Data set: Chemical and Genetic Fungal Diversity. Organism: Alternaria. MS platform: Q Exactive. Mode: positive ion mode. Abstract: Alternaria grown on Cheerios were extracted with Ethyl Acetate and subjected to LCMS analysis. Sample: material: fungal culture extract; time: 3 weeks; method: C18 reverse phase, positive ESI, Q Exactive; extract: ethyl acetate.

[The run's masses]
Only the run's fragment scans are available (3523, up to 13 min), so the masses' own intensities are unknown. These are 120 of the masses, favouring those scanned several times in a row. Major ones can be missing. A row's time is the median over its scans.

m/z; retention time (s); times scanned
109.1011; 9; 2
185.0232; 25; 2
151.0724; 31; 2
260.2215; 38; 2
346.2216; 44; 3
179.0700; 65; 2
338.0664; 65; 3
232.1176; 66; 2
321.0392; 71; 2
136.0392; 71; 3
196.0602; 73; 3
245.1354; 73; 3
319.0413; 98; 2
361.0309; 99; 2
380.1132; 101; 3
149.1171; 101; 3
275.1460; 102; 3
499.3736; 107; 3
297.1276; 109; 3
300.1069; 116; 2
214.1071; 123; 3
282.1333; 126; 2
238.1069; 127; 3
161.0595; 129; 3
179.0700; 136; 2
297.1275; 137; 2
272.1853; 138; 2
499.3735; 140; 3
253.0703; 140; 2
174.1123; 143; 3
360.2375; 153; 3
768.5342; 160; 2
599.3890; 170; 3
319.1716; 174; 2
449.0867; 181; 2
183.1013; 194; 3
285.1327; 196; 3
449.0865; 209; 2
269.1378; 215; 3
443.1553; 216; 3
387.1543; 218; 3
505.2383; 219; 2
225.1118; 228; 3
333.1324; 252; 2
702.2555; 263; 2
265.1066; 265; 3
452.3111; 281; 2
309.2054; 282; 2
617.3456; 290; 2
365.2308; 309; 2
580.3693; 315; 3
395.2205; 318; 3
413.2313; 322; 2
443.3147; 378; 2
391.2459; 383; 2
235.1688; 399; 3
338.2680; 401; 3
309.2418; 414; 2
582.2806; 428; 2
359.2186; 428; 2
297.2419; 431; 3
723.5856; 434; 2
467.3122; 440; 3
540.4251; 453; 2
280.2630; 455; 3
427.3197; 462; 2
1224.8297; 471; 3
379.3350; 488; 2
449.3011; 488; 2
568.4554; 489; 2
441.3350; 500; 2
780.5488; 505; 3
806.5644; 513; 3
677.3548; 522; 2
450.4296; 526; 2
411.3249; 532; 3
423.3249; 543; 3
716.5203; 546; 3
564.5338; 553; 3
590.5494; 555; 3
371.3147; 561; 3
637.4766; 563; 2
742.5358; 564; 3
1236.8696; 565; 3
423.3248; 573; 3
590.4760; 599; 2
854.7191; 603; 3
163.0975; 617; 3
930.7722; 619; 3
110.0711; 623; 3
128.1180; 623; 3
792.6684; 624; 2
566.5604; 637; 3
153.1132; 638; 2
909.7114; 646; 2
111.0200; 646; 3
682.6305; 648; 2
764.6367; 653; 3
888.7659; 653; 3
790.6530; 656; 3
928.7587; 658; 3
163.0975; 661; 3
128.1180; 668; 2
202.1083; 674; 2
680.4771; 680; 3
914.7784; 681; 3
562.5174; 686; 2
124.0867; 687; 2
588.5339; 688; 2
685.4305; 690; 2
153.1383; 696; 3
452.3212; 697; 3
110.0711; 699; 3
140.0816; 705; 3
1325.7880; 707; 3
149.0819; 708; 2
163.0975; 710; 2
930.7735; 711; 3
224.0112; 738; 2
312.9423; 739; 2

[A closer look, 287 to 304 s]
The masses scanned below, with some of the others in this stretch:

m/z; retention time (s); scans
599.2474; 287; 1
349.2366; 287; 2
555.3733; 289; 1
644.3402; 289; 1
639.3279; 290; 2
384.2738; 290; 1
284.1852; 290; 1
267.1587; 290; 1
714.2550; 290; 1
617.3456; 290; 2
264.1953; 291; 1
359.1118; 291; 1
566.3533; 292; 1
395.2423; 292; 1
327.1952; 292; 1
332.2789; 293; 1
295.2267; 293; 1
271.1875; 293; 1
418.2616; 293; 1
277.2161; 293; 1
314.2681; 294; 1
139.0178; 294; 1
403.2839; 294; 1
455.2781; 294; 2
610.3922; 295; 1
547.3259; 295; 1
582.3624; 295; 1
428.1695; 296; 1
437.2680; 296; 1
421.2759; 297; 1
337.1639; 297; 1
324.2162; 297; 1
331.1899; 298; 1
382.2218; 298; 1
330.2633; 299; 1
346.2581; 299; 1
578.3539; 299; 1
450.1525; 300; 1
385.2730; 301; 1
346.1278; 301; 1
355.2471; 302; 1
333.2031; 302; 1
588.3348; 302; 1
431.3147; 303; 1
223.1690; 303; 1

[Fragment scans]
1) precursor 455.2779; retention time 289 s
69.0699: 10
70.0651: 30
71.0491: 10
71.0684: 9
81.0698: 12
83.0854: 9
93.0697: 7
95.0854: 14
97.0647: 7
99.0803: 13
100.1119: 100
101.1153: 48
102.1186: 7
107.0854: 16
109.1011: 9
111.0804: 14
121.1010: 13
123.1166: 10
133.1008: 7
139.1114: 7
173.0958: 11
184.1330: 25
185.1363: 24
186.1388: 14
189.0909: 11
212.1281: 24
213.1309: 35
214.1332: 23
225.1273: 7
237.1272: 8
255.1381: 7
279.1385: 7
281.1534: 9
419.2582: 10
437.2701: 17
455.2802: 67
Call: Low-mass fragments fit 139.1114 C9H15O+, 133.1008 C10H13+, 123.1166 C9H15+, 121.1010 C9H13+, 111.0804 C7H11O+, 109.1011 C8H13+, 107.0854 C8H11+, 100.1119 C6H14N+, 99.0803 C6H11O+, 97.0647 C6H9O+, 95.0854 C7H11+, 93.0697 C7H9+, 83.0854 C6H11+, 81.0698 C6H9+, 71.0491 C4H7O+, 70.0651 C4H8N+, 69.0699 C5H9+. No formula scored well. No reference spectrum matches.

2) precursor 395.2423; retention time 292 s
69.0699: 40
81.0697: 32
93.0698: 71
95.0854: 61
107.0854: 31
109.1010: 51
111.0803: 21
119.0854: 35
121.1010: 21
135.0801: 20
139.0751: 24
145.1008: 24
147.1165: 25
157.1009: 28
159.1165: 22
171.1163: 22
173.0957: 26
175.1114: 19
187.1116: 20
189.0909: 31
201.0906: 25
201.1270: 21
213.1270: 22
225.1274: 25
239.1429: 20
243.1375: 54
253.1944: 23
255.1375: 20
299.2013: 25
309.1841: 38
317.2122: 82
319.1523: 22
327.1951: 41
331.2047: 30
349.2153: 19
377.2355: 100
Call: Tentative composition C22H35O6+.
Peak assignments: 69.0699 C5H9+; 81.0697 C6H9+; 93.0698 C7H9+; 95.0854 C7H11+; 107.0854 C8H11+; 109.1010 C8H13+; 111.0803 C7H11O+; 119.0854 C9H11+; 121.1010 C9H13+; 135.0801 C9H11O+; 139.0751 C8H11O2+; 145.1008 C11H13+; 147.1165 C11H15+; 157.1009 C12H13+; 159.1165 C12H15+; 171.1163 C13H15+; 173.0957 C12H13O+; 175.1114 C12H15O+; 187.1116 C13H15O+; 189.0909 C12H13O2+; 201.0906 C13H13O2+; 201.1270 C14H17O+; 213.1270 C15H17O+; 253.1944 C19H25+; 309.1841 C21H25O2+; 327.1951 C21H27O3+

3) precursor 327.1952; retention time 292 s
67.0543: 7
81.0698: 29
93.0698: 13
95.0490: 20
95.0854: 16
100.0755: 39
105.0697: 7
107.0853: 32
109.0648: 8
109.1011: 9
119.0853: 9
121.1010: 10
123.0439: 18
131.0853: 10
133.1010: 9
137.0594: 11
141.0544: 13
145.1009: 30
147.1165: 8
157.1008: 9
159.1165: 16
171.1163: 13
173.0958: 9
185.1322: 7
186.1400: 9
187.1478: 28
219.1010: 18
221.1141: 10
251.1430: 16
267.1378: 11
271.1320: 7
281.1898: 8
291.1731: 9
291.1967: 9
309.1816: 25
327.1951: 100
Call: Composition C21H27O3+; not identified further.
Peak assignments: 67.0543 C5H7+; 81.0698 C6H9+; 93.0698 C7H9+; 95.0490 C6H7O+; 95.0854 C7H11+; 105.0697 C8H9+; 107.0853 C8H11+; 109.0648 C7H9O+; 109.1011 C8H13+; 119.0853 C9H11+; 121.1010 C9H13+; 123.0439 C7H7O2+; 131.0853 C10H11+; 133.1010 C10H13+; 137.0594 C8H9O2+; 141.0544 C7H9O3+; 145.1009 C11H13+; 147.1165 C11H15+; 157.1008 C12H13+; 159.1165 C12H15+; 171.1163 C13H15+; 173.0958 C12H13O+; 185.1322 C14H17+; 186.1400 C14H18+•; 187.1478 C14H19+; 219.1010 C13H15O3+; 251.1430 C18H19O+ (C3H8O2 lost); 267.1378 C18H19O2+ (C3H8O lost); 271.1320 C17H19O3+ (C4H8 lost); 281.1898 C20H25O+ (CH2O2 lost); 291.1731 C21H23O+ (2 H2O lost); 327.1951 precursor

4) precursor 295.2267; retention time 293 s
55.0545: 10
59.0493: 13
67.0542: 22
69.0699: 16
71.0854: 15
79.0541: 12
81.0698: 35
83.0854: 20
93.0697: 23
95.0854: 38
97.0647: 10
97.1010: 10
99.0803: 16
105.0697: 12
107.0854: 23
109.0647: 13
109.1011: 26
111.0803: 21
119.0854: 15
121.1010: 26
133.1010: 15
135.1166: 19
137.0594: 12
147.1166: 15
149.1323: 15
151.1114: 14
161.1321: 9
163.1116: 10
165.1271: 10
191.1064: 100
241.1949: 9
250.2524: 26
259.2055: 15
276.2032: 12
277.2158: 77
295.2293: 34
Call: Likely formula C18H30O3 ([M+H]+, ion C18H31O3+).
Peak assignments: 55.0545 C4H7+; 59.0493 C3H7O+; 67.0542 C5H7+; 69.0699 C5H9+; 71.0854 C5H11+; 79.0541 C6H7+; 81.0698 C6H9+; 83.0854 C6H11+; 93.0697 C7H9+; 95.0854 C7H11+; 97.0647 C6H9O+; 97.1010 C7H13+; 99.0803 C6H11O+; 105.0697 C8H9+; 107.0854 C8H11+; 109.0647 C7H9O+; 109.1011 C8H13+; 111.0803 C7H11O+; 119.0854 C9H11+; 121.1010 C9H13+; 133.1010 C10H13+; 135.1166 C10H15+; 137.0594 C8H9O2+; 147.1166 C11H15+; 149.1323 C11H17+; 151.1114 C10H15O+; 161.1321 C12H17+; 163.1116 C11H15O+; 165.1271 C11H17O+; 241.1949 C18H25+ (3 H2O lost); 259.2055 C18H27O+ (2 H2O lost); 277.2158 C18H29O2+ (H2O lost); 295.2293 precursor

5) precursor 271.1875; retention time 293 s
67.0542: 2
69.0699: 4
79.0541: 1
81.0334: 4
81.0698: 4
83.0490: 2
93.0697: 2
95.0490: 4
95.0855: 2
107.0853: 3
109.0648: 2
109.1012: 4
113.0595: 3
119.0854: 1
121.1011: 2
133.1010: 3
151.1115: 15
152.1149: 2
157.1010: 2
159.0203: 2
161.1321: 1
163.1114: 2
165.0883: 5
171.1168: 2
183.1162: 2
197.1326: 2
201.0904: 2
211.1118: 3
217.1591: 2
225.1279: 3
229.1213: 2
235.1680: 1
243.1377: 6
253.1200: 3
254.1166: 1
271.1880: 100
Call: Likely formula C13H28O4 ([M+Na]+, ion C13H28NaO4+). Class: Organooxygen compounds. Another ion of the same compound would help confirm this.
Peak assignments: 67.0542 C5H7+; 69.0699 C5H9+; 79.0541 C6H7+; 81.0334 C5H5O+; 81.0698 C6H9+; 83.0490 C5H7O+; 93.0697 C7H9+; 95.0490 C6H7O+; 95.0855 C7H11+; 107.0853 C8H11+; 109.0648 C7H9O+; 109.1012 C8H13+; 113.0595 C6H9O2+; 119.0854 C9H11+; 121.1011 C9H13+; 133.1010 C10H13+; 151.1115 C10H15O+; 161.1321 C12H17+; 271.1880 precursor

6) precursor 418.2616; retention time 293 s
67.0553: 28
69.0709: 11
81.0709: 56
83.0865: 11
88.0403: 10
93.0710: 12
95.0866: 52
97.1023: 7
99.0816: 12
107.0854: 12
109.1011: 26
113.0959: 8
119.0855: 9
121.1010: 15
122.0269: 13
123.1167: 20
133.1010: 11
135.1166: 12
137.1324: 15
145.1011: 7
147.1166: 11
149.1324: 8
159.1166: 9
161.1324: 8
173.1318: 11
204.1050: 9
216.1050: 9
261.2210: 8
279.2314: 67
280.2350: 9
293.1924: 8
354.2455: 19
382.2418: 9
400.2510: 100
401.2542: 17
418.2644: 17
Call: Likely formula C21H39NO5S ([M+H]+, ion C21H40NO5S+).
Peak assignments: 107.0854 C8H11+; 109.1011 C8H13+; 113.0959 C7H13O+; 119.0855 C9H11+; 121.1010 C9H13+; 122.0269 C3H8NO2S+; 123.1167 C9H15+; 133.1010 C10H13+; 135.1166 C10H15+; 137.1324 C10H17+; 145.1011 C11H13+; 147.1166 C11H15+; 149.1324 C11H17+; 159.1166 C12H15+; 161.1324 C12H17+; 173.1318 C13H17+; 204.1050 C9H18NO2S+; 216.1050 C10H18NO2S+; 261.2210 C18H29O+; 279.2314 C18H31O2+; 293.1924 C18H29OS+; 354.2455 C20H36NO2S+ (CH2O2 + H2O lost); 400.2510 C21H38NO4S+ (H2O lost); 418.2644 precursor
Structure candidates for C21H39NO5S [M+H]+, most likely first: 0.12 CCCCCC(O)C(CC=CCCCCCCCC(=O)O)SCC(N)C(=O)O (in silico); 0.88 not listed

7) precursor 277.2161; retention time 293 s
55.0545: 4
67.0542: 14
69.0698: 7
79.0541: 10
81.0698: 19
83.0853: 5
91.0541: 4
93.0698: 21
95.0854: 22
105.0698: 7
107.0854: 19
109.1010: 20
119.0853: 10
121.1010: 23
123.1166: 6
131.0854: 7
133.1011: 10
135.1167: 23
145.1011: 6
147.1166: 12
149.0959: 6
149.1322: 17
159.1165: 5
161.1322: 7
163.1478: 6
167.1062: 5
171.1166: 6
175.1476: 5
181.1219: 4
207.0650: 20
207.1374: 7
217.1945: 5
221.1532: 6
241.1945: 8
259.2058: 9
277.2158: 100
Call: Composition C18H29O2+; not identified further.
Peak assignments: 55.0545 C4H7+; 67.0542 C5H7+; 69.0698 C5H9+; 79.0541 C6H7+; 81.0698 C6H9+; 83.0853 C6H11+; 91.0541 C7H7+; 93.0698 C7H9+; 95.0854 C7H11+; 105.0698 C8H9+; 107.0854 C8H11+; 109.1010 C8H13+; 119.0853 C9H11+; 121.1010 C9H13+; 123.1166 C9H15+; 131.0854 C10H11+; 133.1011 C10H13+; 135.1167 C10H15+; 145.1011 C11H13+; 147.1166 C11H15+; 149.0959 C10H13O+; 149.1322 C11H17+; 159.1165 C12H15+; 161.1322 C12H17+; 163.1478 C12H19+; 167.1062 C10H15O2+; 175.1476 C13H19+; 181.1219 C11H17O2+ (C7H12 lost); 207.1374 C13H19O2+ (C5H10 lost); 217.1945 C16H25+ (C2H4O2 lost); 221.1532 C14H21O2+ (C4H8 lost); 241.1945 C18H25+ (2 H2O lost); 259.2058 C18H27O+ (H2O lost); 277.2158 precursor

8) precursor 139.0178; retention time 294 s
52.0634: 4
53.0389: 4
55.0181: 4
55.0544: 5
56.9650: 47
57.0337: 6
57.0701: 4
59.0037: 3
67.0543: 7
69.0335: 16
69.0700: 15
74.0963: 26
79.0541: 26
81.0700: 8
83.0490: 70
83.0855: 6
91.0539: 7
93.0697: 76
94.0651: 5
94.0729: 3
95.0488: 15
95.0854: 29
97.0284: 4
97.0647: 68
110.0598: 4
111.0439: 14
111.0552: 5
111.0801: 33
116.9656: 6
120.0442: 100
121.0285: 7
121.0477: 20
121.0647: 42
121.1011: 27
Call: Reads as calcium adduct ion (CaC4H7N2O+). A better scan would help confirm this.

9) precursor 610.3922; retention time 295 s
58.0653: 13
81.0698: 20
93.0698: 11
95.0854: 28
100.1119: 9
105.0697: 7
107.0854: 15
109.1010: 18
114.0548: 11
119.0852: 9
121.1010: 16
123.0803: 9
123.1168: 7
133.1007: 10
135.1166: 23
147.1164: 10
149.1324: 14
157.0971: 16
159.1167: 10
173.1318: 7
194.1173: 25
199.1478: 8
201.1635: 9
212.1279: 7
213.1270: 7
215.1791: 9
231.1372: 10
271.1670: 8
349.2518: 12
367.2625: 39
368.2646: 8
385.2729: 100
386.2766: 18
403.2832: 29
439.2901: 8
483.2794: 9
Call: Low-mass fragments fit 173.1318 C13H17+, 159.1167 C12H15+, 157.0971 C7H13N2O2+, 149.1324 C11H17+, 147.1164 C11H15+, 135.1166 C10H15+, 133.1007 C10H13+, 123.1168 C9H15+, 123.0803 C8H11O+, 121.1010 C9H13+, 119.0852 C9H11+, 114.0548 C5H8NO2+, 109.1010 C8H13+, 107.0854 C8H11+, 105.0697 C8H9+, 100.1119 C6H14N+, 95.0854 C7H11+, 93.0698 C7H9+, 81.0698 C6H9+, 58.0653 C3H8N+. No formula scored well. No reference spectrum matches.

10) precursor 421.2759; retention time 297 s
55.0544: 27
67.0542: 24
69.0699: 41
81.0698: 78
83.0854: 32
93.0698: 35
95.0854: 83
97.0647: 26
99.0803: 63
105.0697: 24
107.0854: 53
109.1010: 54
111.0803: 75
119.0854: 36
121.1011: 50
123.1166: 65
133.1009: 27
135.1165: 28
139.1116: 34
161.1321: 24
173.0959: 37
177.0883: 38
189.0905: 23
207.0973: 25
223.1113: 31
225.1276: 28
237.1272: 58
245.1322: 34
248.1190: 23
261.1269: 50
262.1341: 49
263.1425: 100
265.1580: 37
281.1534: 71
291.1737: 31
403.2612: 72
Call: Low-mass fragments fit 161.1321 C12H17+, 139.1116 C9H15O+, 135.1165 C10H15+, 133.1009 C10H13+, 123.1166 C9H15+, 121.1011 C9H13+, 119.0854 C9H11+, 111.0803 C7H11O+, 109.1010 C8H13+, 107.0854 C8H11+, 105.0697 C8H9+, 99.0803 C6H11O+, 97.0647 C6H9O+, 95.0854 C7H11+, 93.0698 C7H9+, 83.0854 C6H11+, 81.0698 C6H9+, 69.0699 C5H9+, 67.0542 C5H7+, 55.0544 C4H7+. No formula scored well. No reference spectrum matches.

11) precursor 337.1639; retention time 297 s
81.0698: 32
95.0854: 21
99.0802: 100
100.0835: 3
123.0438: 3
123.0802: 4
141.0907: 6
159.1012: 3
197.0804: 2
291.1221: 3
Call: Likely formula C18H24O6 ([M+H]+, ion C18H25O6+).
Peak assignments: 81.0698 C6H9+; 95.0854 C7H11+; 99.0802 C6H11O+; 123.0802 C8H11O+; 141.0907 C8H13O2+
Structure candidates for C18H24O6 [M+H]+, most likely first: 0.19 CCOC(=O)Cc1cc(O)cc(O)c1C(=O)CC1CCCC(C)O1 (in silico); 0.81 not listed

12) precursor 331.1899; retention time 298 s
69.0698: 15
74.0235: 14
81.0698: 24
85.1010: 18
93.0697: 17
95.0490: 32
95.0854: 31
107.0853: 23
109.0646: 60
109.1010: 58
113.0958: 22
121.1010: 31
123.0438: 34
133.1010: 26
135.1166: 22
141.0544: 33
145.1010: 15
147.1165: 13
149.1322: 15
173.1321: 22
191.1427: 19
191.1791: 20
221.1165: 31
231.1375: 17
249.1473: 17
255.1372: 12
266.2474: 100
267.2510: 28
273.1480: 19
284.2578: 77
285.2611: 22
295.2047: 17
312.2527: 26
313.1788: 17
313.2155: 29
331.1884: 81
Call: Composition C20H27O4+; not identified further.
Peak assignments: 69.0698 C5H9+; 81.0698 C6H9+; 85.1010 C6H13+; 93.0697 C7H9+; 95.0490 C6H7O+; 95.0854 C7H11+; 107.0853 C8H11+; 109.0646 C7H9O+; 109.1010 C8H13+; 113.0958 C7H13O+; 121.1010 C9H13+; 123.0438 C7H7O2+; 133.1010 C10H13+; 135.1166 C10H15+; 141.0544 C7H9O3+; 145.1010 C11H13+; 147.1165 C11H15+; 149.1322 C11H17+; 173.1321 C13H17+; 191.1427 C13H19O+; 191.1791 C14H23+; 221.1165 C13H17O3+; 231.1375 C15H19O2+; 249.1473 C15H21O3+ (C5H6O lost); 255.1372 C17H19O2+ (C3H8O2 lost); 273.1480 C17H21O3+ (C3H6O lost); 313.1788 C20H25O3+ (H2O lost); 331.1884 precursor

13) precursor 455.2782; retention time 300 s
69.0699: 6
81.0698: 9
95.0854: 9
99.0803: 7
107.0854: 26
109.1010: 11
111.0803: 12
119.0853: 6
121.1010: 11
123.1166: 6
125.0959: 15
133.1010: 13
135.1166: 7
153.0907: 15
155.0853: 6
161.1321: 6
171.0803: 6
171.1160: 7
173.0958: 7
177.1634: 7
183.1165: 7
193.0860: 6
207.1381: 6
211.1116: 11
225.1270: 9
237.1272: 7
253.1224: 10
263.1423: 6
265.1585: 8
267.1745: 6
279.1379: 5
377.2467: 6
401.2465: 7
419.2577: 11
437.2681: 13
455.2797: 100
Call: Composition C28H39O5+; not identified further. Class: Steroids and steroid derivatives.
Peak assignments: 69.0699 C5H9+; 81.0698 C6H9+; 95.0854 C7H11+; 99.0803 C6H11O+; 107.0854 C8H11+; 109.1010 C8H13+; 111.0803 C7H11O+; 119.0853 C9H11+; 121.1010 C9H13+; 123.1166 C9H15+; 125.0959 C8H13O+; 133.1010 C10H13+; 135.1166 C10H15+; 153.0907 C9H13O2+; 155.0853 C12H11+; 161.1321 C12H17+; 171.0803 C12H11O+; 171.1160 C13H15+; 173.0958 C12H13O+; 177.1634 C13H21+; 183.1165 C14H15+; 193.0860 C11H13O3+; 207.1381 C13H19O2+; 211.1116 C15H15O+; 225.1270 C16H17O+; 237.1272 C17H17O+; 253.1224 C17H17O2+; 263.1423 C19H19O+; 265.1585 C19H21O+; 267.1745 C19H23O+; 279.1379 C19H19O2+; 377.2467 C26H33O2+ (C2H6O3 lost); 401.2465 C28H33O2+ (3 H2O lost); 419.2577 C28H35O3+ (2 H2O lost); 437.2681 C28H37O4+ (H2O lost); 455.2797 precursor

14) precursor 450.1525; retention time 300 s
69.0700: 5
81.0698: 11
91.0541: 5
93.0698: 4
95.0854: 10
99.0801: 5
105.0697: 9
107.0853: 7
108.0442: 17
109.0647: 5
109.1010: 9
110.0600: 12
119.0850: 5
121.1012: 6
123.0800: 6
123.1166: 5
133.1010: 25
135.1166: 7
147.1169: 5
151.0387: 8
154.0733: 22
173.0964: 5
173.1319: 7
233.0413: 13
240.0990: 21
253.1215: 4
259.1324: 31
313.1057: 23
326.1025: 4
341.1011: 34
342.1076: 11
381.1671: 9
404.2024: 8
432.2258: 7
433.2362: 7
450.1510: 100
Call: Low-mass fragments fit 173.1319 C13H17+, 147.1169 C11H15+, 135.1166 C10H15+, 133.1010 C10H13+, 123.1166 C9H15+, 123.0800 C8H11O+, 121.1012 C9H13+, 119.0850 C9H11+, 110.0600 C6H8NO+, 109.1010 C8H13+, 109.0647 C7H9O+, 108.0442 C6H6NO+, 107.0853 C8H11+, 105.0697 C8H9+, 99.0801 C6H11O+, 95.0854 C7H11+, 93.0698 C7H9+, 91.0541 C7H7+, 81.0698 C6H9+, 69.0700 C5H9+. No formula scored well. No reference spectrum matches.

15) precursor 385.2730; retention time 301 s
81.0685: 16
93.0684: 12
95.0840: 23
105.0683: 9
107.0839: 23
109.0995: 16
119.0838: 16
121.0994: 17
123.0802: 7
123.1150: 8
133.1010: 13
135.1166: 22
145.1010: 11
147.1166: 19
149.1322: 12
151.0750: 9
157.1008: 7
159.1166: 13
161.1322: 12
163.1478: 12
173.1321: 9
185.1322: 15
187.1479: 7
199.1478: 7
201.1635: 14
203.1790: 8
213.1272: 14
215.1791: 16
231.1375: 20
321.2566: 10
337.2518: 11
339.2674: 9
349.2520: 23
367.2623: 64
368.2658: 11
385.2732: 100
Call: [M+H-H2O]+ of terpestacin (C25H38O4); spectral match. CC1=CCC2(C)C(=O)C(O)=C(C(C)CO)C2CC=C(C)C(O)CCC(C)=CCC1.
Peak assignments: 133.1010 C10H13+; 135.1166 C10H15+; 145.1010 C11H13+; 147.1166 C11H15+; 149.1322 C11H17+; 151.0750 C9H11O2+; 157.1008 C12H13+; 159.1166 C12H15+; 161.1322 C12H17+; 163.1478 C12H19+; 173.1321 C13H17+; 185.1322 C14H17+; 187.1479 C14H19+; 201.1635 C15H21+; 213.1272 C15H17O+; 215.1791 C16H23+; 231.1375 C15H19O2+; 349.2520 C25H33O+ (2 H2O lost); 367.2623 C25H35O2+ (H2O lost); 385.2732 precursor

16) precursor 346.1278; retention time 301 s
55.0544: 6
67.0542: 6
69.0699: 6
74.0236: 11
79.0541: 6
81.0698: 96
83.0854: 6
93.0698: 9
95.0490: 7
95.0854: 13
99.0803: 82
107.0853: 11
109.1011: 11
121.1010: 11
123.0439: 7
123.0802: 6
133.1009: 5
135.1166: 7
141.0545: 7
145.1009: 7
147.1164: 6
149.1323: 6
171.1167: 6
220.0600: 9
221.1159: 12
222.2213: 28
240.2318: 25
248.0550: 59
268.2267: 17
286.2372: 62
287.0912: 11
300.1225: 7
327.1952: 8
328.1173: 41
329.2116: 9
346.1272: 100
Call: Likely formula C18H19NO6 ([M+H]+, ion C18H20NO6+).
Peak assignments: 55.0544 C4H7+; 67.0542 C5H7+; 69.0699 C5H9+; 74.0236 C2H4NO2+; 79.0541 C6H7+; 81.0698 C6H9+; 83.0854 C6H11+; 93.0698 C7H9+; 95.0490 C6H7O+; 95.0854 C7H11+; 99.0803 C6H11O+; 107.0853 C8H11+; 109.1011 C8H13+; 121.1010 C9H13+; 123.0439 C7H7O2+; 123.0802 C8H11O+; 133.1009 C10H13+; 135.1166 C10H15+; 141.0545 C7H9O3+; 145.1009 C11H13+; 147.1164 C11H15+; 171.1167 C13H15+; 220.0600 C11H10NO4+; 221.1159 C13H17O3+; 248.0550 C12H10NO5+ (C6H10O lost); 287.0912 C16H15O5+ (C2H5NO lost); 300.1225 C17H18NO4+ (CH2O2 lost); 328.1173 C18H18NO5+ (H2O lost); 346.1272 precursor

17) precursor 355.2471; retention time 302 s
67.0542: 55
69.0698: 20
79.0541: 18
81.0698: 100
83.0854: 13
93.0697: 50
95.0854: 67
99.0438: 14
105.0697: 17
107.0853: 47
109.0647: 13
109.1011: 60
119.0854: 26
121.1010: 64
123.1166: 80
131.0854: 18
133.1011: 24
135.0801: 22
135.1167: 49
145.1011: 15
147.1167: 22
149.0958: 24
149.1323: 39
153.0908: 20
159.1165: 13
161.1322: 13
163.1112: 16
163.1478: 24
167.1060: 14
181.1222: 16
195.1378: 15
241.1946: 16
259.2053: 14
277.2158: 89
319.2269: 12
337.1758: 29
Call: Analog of MG 18:3; mass difference +1.9793, +O -CH2. 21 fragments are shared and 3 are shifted. So [M+H]+ of C20H34O5. The scaffold is a hypothesis.
Peak assignments: 67.0542 C5H7+; 69.0698 C5H9+; 79.0541 C6H7+; 81.0698 C6H9+; 83.0854 C6H11+; 93.0697 C7H9+; 95.0854 C7H11+; 105.0697 C8H9+; 107.0853 C8H11+; 109.0647 C7H9O+; 109.1011 C8H13+; 119.0854 C9H11+; 121.1010 C9H13+; 123.1166 C9H15+; 131.0854 C10H11+; 133.1011 C10H13+; 135.0801 C9H11O+; 135.1167 C10H15+; 145.1011 C11H13+; 147.1167 C11H15+; 149.0958 C10H13O+; 149.1323 C11H17+; 159.1165 C12H15+; 161.1322 C12H17+; 163.1112 C11H15O+; 163.1478 C12H19+

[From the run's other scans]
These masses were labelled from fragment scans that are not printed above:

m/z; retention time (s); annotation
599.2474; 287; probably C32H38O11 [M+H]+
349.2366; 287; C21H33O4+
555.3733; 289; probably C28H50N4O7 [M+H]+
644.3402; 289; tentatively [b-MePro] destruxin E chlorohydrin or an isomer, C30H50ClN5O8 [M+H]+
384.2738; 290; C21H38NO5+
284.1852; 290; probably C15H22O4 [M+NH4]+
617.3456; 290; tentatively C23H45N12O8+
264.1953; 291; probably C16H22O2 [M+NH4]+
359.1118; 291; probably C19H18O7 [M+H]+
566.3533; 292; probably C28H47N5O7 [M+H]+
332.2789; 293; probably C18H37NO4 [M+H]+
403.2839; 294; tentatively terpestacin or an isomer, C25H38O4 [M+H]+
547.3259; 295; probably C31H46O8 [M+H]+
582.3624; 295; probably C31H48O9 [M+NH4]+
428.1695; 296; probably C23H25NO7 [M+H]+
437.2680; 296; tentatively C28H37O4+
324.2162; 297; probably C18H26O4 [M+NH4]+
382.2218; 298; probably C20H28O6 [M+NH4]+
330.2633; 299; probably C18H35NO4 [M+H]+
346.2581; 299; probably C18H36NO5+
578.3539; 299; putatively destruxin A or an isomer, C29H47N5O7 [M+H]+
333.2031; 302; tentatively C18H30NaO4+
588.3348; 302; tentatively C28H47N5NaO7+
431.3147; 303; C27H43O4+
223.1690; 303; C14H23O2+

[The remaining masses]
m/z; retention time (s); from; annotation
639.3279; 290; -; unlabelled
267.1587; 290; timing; probably [M+H]+ of the molecule that gives 284.1852 (C15H22O4)
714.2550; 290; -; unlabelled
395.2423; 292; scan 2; tentatively C22H35O6+
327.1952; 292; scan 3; C21H27O3+
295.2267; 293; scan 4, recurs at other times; probably C18H30O3 [M+H]+ (perhaps background, or a peak's tail)
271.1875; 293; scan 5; probably C13H28O4 [M+Na]+
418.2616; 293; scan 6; probably C21H39NO5S [M+H]+
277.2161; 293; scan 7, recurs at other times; C18H29O2+ (perhaps background, or a peak's tail)
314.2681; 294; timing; probably [M+H-H2O]+ of the molecule that gives 332.2789 (C18H37NO4)
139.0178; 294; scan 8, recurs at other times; probably a calcium adduct ion (perhaps background, or a peak's tail)
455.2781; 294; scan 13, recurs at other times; C28H39O5+ (perhaps background, or a peak's tail)
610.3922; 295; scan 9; unlabelled
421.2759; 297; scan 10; unlabelled
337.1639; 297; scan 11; probably C18H24O6 [M+H]+
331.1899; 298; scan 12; C20H27O4+
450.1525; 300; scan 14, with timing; probably [M+Na]+ of the molecule that gives 428.1695 (C23H25NO7)
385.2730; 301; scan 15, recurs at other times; putatively terpestacin, C25H38O4 [M+H-H2O]+ (perhaps background, or a peak's tail)
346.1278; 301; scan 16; probably C18H19NO6 [M+H]+
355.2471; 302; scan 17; probably C20H34O5 [M+H]+

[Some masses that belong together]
- At 290 s, 2 masses probably come from one molecule, C15H22O4: 284.1852 [M+NH4]+ and 267.1587 [M+H]+.
- At 293 s, 2 masses probably come from one molecule, C18H37NO4: 332.2789 [M+H]+ and 314.2681 [M+H-H2O]+.
- At 296 s, 2 masses probably come from one molecule, C23H25NO7: 428.1695 [M+H]+ and 450.1525 [M+Na]+.